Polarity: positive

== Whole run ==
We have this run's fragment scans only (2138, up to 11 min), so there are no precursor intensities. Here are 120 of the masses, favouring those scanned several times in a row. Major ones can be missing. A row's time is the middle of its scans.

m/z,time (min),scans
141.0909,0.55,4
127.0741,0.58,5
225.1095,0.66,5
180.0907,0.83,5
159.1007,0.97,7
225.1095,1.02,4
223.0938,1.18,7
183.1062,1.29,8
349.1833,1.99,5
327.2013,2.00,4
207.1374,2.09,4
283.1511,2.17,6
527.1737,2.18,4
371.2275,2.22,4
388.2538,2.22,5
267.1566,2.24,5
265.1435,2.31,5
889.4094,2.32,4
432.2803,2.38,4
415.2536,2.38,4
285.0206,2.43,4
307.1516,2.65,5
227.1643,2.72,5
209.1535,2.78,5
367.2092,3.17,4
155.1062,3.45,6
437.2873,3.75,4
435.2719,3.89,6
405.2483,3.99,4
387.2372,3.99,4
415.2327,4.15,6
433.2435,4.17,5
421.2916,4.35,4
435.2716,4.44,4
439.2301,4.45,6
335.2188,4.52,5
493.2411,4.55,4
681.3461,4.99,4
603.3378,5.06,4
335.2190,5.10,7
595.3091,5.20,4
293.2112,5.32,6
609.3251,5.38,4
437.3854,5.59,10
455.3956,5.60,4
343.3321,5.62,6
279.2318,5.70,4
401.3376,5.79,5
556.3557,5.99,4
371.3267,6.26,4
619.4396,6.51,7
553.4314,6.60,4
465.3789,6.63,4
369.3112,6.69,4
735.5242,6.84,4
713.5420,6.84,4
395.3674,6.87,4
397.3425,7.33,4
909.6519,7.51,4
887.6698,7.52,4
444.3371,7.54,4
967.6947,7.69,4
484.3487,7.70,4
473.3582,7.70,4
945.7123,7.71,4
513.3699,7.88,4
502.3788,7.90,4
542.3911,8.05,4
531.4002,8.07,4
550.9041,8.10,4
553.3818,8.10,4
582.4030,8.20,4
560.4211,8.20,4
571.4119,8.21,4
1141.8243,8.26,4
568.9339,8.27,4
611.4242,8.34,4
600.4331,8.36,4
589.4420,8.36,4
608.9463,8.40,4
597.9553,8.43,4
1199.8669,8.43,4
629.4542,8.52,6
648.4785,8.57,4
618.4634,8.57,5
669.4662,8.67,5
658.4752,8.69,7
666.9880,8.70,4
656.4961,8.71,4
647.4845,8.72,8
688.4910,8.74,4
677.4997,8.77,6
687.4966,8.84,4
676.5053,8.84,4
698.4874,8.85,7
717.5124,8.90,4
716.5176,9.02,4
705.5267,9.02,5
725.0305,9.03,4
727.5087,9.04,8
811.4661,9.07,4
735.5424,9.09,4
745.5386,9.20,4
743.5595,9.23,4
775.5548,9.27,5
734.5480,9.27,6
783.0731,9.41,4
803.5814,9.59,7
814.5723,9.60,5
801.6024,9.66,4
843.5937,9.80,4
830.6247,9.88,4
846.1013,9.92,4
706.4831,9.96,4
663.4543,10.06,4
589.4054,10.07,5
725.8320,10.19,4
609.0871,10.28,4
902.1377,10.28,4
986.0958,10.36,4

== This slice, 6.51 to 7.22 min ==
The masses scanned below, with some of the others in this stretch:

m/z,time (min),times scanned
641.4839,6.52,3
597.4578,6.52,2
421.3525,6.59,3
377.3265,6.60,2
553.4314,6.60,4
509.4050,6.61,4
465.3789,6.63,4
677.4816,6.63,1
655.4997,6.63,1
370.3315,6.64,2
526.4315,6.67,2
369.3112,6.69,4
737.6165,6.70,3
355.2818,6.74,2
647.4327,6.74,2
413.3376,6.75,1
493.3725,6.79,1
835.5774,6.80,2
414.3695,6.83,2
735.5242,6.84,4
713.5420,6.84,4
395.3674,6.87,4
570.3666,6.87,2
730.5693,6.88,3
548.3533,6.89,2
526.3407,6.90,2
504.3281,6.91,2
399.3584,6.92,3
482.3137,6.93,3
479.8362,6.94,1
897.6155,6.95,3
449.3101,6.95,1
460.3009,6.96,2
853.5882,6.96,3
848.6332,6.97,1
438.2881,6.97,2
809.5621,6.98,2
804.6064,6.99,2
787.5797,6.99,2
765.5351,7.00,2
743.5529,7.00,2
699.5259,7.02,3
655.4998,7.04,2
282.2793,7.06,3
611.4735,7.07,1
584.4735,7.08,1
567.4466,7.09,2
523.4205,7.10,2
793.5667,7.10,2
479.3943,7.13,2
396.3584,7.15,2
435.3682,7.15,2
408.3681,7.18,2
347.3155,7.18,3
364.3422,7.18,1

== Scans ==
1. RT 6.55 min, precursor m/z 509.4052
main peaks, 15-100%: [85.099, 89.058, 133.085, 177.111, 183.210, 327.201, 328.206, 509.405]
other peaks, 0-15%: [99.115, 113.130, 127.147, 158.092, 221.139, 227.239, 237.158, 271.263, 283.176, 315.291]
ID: Best ion formula, uncertain: C27H57O8+. A better scan would help confirm this. (p = 0.78).
Annotated peaks:
509.405: C27H57O8+ precursor
327.201: C14H31O8+ (loss of C13H26)
283.176: C12H27O7+
271.263: C17H35O2+
183.210: C13H27+
127.147: C9H19+

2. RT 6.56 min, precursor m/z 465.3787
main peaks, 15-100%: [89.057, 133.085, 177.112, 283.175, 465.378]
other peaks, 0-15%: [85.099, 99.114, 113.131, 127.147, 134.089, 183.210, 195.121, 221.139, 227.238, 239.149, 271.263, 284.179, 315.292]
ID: Best ion formula, uncertain: C25H53O7+. A better scan would help confirm this. (p = 0.78).
Annotated peaks:
465.378: C25H53O7+ precursor
283.175: C12H27O7+ (loss of C13H26)
271.263: C17H35O2+ (loss of C8H18O5)
239.149: C10H23O6+
195.121: C8H19O5+
183.210: C13H27+
Structure candidates for C25H52O7 [M+H]+, most likely first:
CCCCCCCCCCCCCOCCOCCOCCOCCOCCOCCO, p=15%
CCCCCCCC(CCCCC)OCCOCCOCCOCCOCCOCCO, p=3%
CCCCCCCCC(CCCC)OCCOCCOCCOCCOCCOCCO, p=3%
something else, p=79%

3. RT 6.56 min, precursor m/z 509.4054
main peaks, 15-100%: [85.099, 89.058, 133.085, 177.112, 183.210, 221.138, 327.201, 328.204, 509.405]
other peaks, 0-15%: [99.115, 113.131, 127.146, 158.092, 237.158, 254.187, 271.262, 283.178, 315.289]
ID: Best ion formula, uncertain: C27H57O8+. A better scan would help confirm this. (p = 0.78).
Annotated peaks:
509.405: C27H57O8+ precursor
327.201: C14H31O8+ (loss of C13H26)
315.289: C19H39O3+ (loss of C8H18O5)
271.262: C17H35O2+
183.210: C13H27+

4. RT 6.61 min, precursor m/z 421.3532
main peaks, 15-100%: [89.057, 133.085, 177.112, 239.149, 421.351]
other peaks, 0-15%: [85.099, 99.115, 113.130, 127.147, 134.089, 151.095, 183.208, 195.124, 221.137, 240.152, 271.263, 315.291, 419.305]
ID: C23H49O6+; most likely C23H48O6 as [M+H]+. No structure assigned. A better scan would help confirm this. (p = 0.78).
Annotated peaks:
421.351: C23H49O6+ precursor
239.149: C10H23O6+ (loss of C13H26)
151.095: C6H15O4+
Structure candidates for C23H48O6 [M+H]+, most likely first:
2-[2-[2-[2-(2-tridecoxyethoxy)ethoxy]ethoxy]ethoxy]ethanol, CCCCCCCCCCCCCOCCOCCOCCOCCOCCO, p=34%
CCCCCCCOCCOCCOCCOCCOCCOCCCCCC, p=3%
CCCCCCCCOCCOCCOCCOCCOCCOCCCCC, p=3%
CCCCCCCCC(CCCC)OCCOCCOCCOCCOCCO, p=3%
something else, p=57%

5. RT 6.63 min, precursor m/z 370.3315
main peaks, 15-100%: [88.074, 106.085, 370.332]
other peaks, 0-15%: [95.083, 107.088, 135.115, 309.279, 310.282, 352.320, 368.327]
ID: Composition C22H44NO3+; not identified further. A better scan would help confirm this.

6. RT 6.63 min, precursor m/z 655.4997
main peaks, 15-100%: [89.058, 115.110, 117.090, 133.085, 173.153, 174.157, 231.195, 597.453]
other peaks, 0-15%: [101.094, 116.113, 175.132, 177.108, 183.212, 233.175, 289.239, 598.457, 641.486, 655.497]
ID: Best ion formula, uncertain: C34H71O11+. The call may need more than this one scan. (p = 0.55).
Annotated peaks:
655.497: C34H71O11+ precursor
233.175: C12H25O4+
231.195: C13H27O3+
175.132: C9H19O3+
173.153: C10H21O2+
133.085: C6H13O3+
117.090: C6H13O2+

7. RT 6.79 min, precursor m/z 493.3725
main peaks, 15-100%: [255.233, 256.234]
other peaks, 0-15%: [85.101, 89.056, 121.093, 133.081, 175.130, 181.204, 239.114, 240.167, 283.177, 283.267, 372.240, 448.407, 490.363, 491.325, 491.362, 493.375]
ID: Best ion formula, uncertain: C26H53O8+. A better scan would help confirm this. (p = 0.78).
Annotated peaks:
493.375: C26H53O8+ precursor
255.233: C16H31O2+
85.101: C6H13+
Structure candidates for C26H52O8 [M+H]+, most likely first:
CCCCCCCCCCCCCC(=O)OCCOCCOCCOCCOCCOCCO, p=15%
something else, p=85%

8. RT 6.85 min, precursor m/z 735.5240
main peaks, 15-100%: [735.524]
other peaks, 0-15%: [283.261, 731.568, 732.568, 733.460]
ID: Best ion formula, uncertain: C37H76NaO12+. This ion alone may not settle the call.

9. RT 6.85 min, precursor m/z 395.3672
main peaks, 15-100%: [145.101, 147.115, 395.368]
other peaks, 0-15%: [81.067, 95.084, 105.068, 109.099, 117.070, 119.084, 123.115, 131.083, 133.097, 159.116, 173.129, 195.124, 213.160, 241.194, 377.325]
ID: Best ion formula, uncertain: C29H47+. A better scan would help confirm this.

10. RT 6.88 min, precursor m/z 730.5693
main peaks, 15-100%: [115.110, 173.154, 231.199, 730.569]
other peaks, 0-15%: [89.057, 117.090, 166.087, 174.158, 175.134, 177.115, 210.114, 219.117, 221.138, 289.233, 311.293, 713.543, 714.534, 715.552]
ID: Neutral losses: NH3 to 713.543. Fragments with one fitting formula: 173.154 C10H21O2+.

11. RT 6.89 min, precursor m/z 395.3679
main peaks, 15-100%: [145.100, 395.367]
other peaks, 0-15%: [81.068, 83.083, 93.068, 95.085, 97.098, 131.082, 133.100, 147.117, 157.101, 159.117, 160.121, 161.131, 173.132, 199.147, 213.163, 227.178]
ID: Composition C29H47+; not identified further. A better scan would help confirm this. (p = 0.95).
Annotated peaks:
395.367: C29H47+ precursor
227.178: C17H23+ (loss of C12H24)
213.163: C16H21+ (loss of C13H26)
199.147: C15H19+ (loss of C14H28)
173.132: C13H17+
159.117: C12H15+
157.101: C12H13+
147.117: C11H15+
145.100: C11H13+
133.100: C10H13+
95.085: C7H11+

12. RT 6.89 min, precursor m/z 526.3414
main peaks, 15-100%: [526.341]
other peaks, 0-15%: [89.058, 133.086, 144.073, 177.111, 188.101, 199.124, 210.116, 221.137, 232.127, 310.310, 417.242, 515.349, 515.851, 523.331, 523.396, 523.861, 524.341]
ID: Fragments with one fitting formula: 133.086 C6H13O3+.

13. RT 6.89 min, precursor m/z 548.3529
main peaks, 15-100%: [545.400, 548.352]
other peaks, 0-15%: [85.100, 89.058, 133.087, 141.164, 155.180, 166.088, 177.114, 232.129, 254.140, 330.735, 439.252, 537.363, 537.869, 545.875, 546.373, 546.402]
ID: Fragments with one fitting formula: 155.180 C11H23+, 141.164 C10H21+.

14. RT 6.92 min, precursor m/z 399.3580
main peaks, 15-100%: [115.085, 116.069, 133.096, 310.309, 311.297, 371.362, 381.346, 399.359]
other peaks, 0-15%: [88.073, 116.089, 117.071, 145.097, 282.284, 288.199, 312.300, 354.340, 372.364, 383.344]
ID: Neutral losses: H2O to 381.346, CO to 371.362. Fragments with one fitting formula: 133.096 C5H13N2O2+.

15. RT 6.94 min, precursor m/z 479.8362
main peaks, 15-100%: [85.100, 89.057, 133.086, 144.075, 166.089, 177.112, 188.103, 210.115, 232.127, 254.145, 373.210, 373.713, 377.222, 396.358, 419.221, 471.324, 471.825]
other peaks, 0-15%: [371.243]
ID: Fragments with one fitting formula: 133.086 C6H13O3+.

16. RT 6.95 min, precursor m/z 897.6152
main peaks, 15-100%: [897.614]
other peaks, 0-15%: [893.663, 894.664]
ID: Best ion formula, uncertain: C44H90NaO16+. This ion alone may not settle the call.

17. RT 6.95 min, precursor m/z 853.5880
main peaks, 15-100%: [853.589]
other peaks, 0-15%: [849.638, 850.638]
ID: Best ion formula, uncertain: C42H86NaO15+. This ion alone may not settle the call.

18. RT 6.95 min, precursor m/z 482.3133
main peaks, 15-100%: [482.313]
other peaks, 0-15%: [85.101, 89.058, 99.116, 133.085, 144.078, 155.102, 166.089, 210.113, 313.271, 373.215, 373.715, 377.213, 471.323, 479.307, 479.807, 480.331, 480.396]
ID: Fragments with one fitting formula: 133.085 C6H13O3+, 85.101 C6H13+.

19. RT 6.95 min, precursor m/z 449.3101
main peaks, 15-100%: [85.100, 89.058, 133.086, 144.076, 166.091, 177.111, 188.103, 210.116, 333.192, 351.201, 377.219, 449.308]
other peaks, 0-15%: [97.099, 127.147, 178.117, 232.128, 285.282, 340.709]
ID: Fragments with one fitting formula: 144.076 C5H10N3O2+, 133.086 C6H13O3+.

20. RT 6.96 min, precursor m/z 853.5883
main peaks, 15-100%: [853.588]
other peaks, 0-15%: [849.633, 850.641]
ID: Best ion formula, uncertain: C42H86NaO15+. This ion alone may not settle the call.

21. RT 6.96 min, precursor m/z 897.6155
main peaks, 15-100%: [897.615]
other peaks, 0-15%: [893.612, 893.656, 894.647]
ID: Best ion formula, uncertain: C44H90NaO16+. This ion alone may not settle the call.

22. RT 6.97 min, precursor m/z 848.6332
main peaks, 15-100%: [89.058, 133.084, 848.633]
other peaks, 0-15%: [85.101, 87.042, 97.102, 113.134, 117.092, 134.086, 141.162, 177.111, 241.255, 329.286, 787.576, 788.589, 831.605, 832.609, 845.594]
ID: Best ion formula, uncertain: C42H90NO15+. A better scan would help confirm this.

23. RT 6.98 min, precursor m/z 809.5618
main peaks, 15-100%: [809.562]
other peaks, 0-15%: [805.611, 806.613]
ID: Best ion formula, uncertain: C40H82NaO14+. This ion alone may not settle the call.

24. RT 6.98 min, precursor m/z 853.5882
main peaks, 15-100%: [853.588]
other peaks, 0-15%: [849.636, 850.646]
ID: Best ion formula, uncertain: C42H86NaO15+. This ion alone may not settle the call.

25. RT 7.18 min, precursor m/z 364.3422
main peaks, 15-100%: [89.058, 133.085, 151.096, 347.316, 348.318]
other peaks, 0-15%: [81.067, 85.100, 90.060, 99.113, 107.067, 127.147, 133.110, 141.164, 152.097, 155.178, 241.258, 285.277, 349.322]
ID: Composition C20H46NO4+; not identified further. This ion alone may not settle the call. (p = 0.93).
Annotated peaks:
347.316: C20H43O4+ (loss of NH3)
285.277: C18H37O2+
151.096: C6H15O4+
141.164: C10H21+

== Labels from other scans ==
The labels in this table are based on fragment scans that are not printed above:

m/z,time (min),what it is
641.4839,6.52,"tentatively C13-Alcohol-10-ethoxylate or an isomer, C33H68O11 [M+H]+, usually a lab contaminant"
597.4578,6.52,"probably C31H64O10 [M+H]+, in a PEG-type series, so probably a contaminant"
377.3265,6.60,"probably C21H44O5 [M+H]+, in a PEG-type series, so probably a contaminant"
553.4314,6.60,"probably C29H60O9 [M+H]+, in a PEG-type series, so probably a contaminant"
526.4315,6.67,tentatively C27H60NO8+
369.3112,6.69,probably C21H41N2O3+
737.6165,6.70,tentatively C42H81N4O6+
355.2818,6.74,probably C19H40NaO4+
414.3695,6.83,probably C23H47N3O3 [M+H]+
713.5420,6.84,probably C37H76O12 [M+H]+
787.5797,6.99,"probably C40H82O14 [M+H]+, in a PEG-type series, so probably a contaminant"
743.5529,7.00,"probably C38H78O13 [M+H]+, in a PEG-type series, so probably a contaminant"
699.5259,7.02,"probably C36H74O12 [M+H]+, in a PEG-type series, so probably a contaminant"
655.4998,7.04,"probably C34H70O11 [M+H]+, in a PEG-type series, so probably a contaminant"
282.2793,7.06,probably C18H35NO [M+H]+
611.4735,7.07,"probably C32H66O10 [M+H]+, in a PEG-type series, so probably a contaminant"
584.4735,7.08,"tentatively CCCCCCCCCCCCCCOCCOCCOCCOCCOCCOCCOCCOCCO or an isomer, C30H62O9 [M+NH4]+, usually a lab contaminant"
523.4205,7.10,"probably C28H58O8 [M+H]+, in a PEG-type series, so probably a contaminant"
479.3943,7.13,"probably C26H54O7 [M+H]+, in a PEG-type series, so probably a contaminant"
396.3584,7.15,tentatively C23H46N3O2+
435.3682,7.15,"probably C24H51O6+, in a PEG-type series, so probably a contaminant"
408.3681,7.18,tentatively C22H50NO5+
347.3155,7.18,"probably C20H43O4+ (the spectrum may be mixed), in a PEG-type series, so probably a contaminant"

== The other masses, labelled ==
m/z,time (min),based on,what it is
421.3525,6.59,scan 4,"probably C23H48O6 [M+H]+, in a PEG-type series, so probably a contaminant"
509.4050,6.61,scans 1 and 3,"tentatively C27H57O8+, in a PEG-type series, so probably a contaminant"
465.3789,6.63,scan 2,"tentatively C25H53O7+, in a PEG-type series, so probably a contaminant"
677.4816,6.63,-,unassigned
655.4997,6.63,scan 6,tentatively C34H71O11+
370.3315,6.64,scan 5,probably C22H44NO3+
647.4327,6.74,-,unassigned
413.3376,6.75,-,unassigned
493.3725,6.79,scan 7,tentatively C26H53O8+
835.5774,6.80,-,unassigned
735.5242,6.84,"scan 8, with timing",probably [M+Na]+ of the molecule that gives 713.5420 (C37H76O12)
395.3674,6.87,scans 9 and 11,tentatively C29H47+
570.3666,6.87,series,"probably a PEG-type polymer or detergent, one of a series 44.026 Da apart in neutral mass"
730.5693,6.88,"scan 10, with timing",probably [M+NH4]+ of the molecule that gives 713.5420 (C37H76O12)
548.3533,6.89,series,"probably a PEG-type polymer or detergent, one of a series 44.026 Da apart in neutral mass"
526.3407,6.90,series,"probably a PEG-type polymer or detergent, one of a series 44.026 Da apart in neutral mass"
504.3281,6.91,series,"probably a PEG-type polymer or detergent, one of a series 44.026 Da apart in neutral mass"
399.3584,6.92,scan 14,unassigned
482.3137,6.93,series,"probably a PEG-type polymer or detergent, one of a series 44.026 Da apart in neutral mass"
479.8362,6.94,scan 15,unassigned
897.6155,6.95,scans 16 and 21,tentatively C44H90NaO16+
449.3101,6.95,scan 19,unassigned
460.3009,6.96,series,"probably a PEG-type polymer or detergent, one of a series 44.026 Da apart in neutral mass"
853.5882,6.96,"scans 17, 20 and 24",tentatively C42H86NaO15+
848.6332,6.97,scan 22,tentatively C42H90NO15+
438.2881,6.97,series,"probably a PEG-type polymer or detergent, one of a series 44.026 Da apart in neutral mass"
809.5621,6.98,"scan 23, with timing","probably [M+Na]+ of the molecule that gives 787.5797 (C40H82O14), in a PEG-type series, so probably a contaminant"
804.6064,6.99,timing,"probably [M+NH4]+ of the molecule that gives 787.5797 (C40H82O14), in a PEG-type series, so probably a contaminant"
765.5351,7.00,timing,"probably [M+Na]+ of the molecule that gives 743.5529 (C38H78O13), in a PEG-type series, so probably a contaminant"
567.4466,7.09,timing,"probably [M+H]+ of the molecule that gives 584.4735 (tentatively CCCCCCCCCCCCCCOCCOCCOCCOCCOCCOCCOCCOCCO or an isomer), usually a lab contaminant"
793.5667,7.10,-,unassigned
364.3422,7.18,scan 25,probably C20H46NO4+

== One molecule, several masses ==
- At 6.84 min, 3 masses probably come from one molecule, C37H76O12: 713.5420 [M+H]+, 735.5242 [M+Na]+ and 730.5693 [M+NH4]+.
- At 6.99 min, 3 masses probably come from one molecule, C40H82O14, in a PEG-type series, so probably a contaminant: 787.5797 [M+H]+, 809.5621 [M+Na]+ and 804.6064 [M+NH4]+.
- At 7.00 min, 2 masses probably come from one molecule, C38H78O13, in a PEG-type series, so probably a contaminant: 743.5529 [M+H]+ and 765.5351 [M+Na]+.
- At 7.08 min, 2 masses probably come from one molecule, tentatively CCCCCCCCCCCCCCOCCOCCOCCOCCOCCOCCOCCOCCO or an isomer (C30H62O9), usually a lab contaminant: 584.4735 [M+NH4]+ and 567.4466 [M+H]+.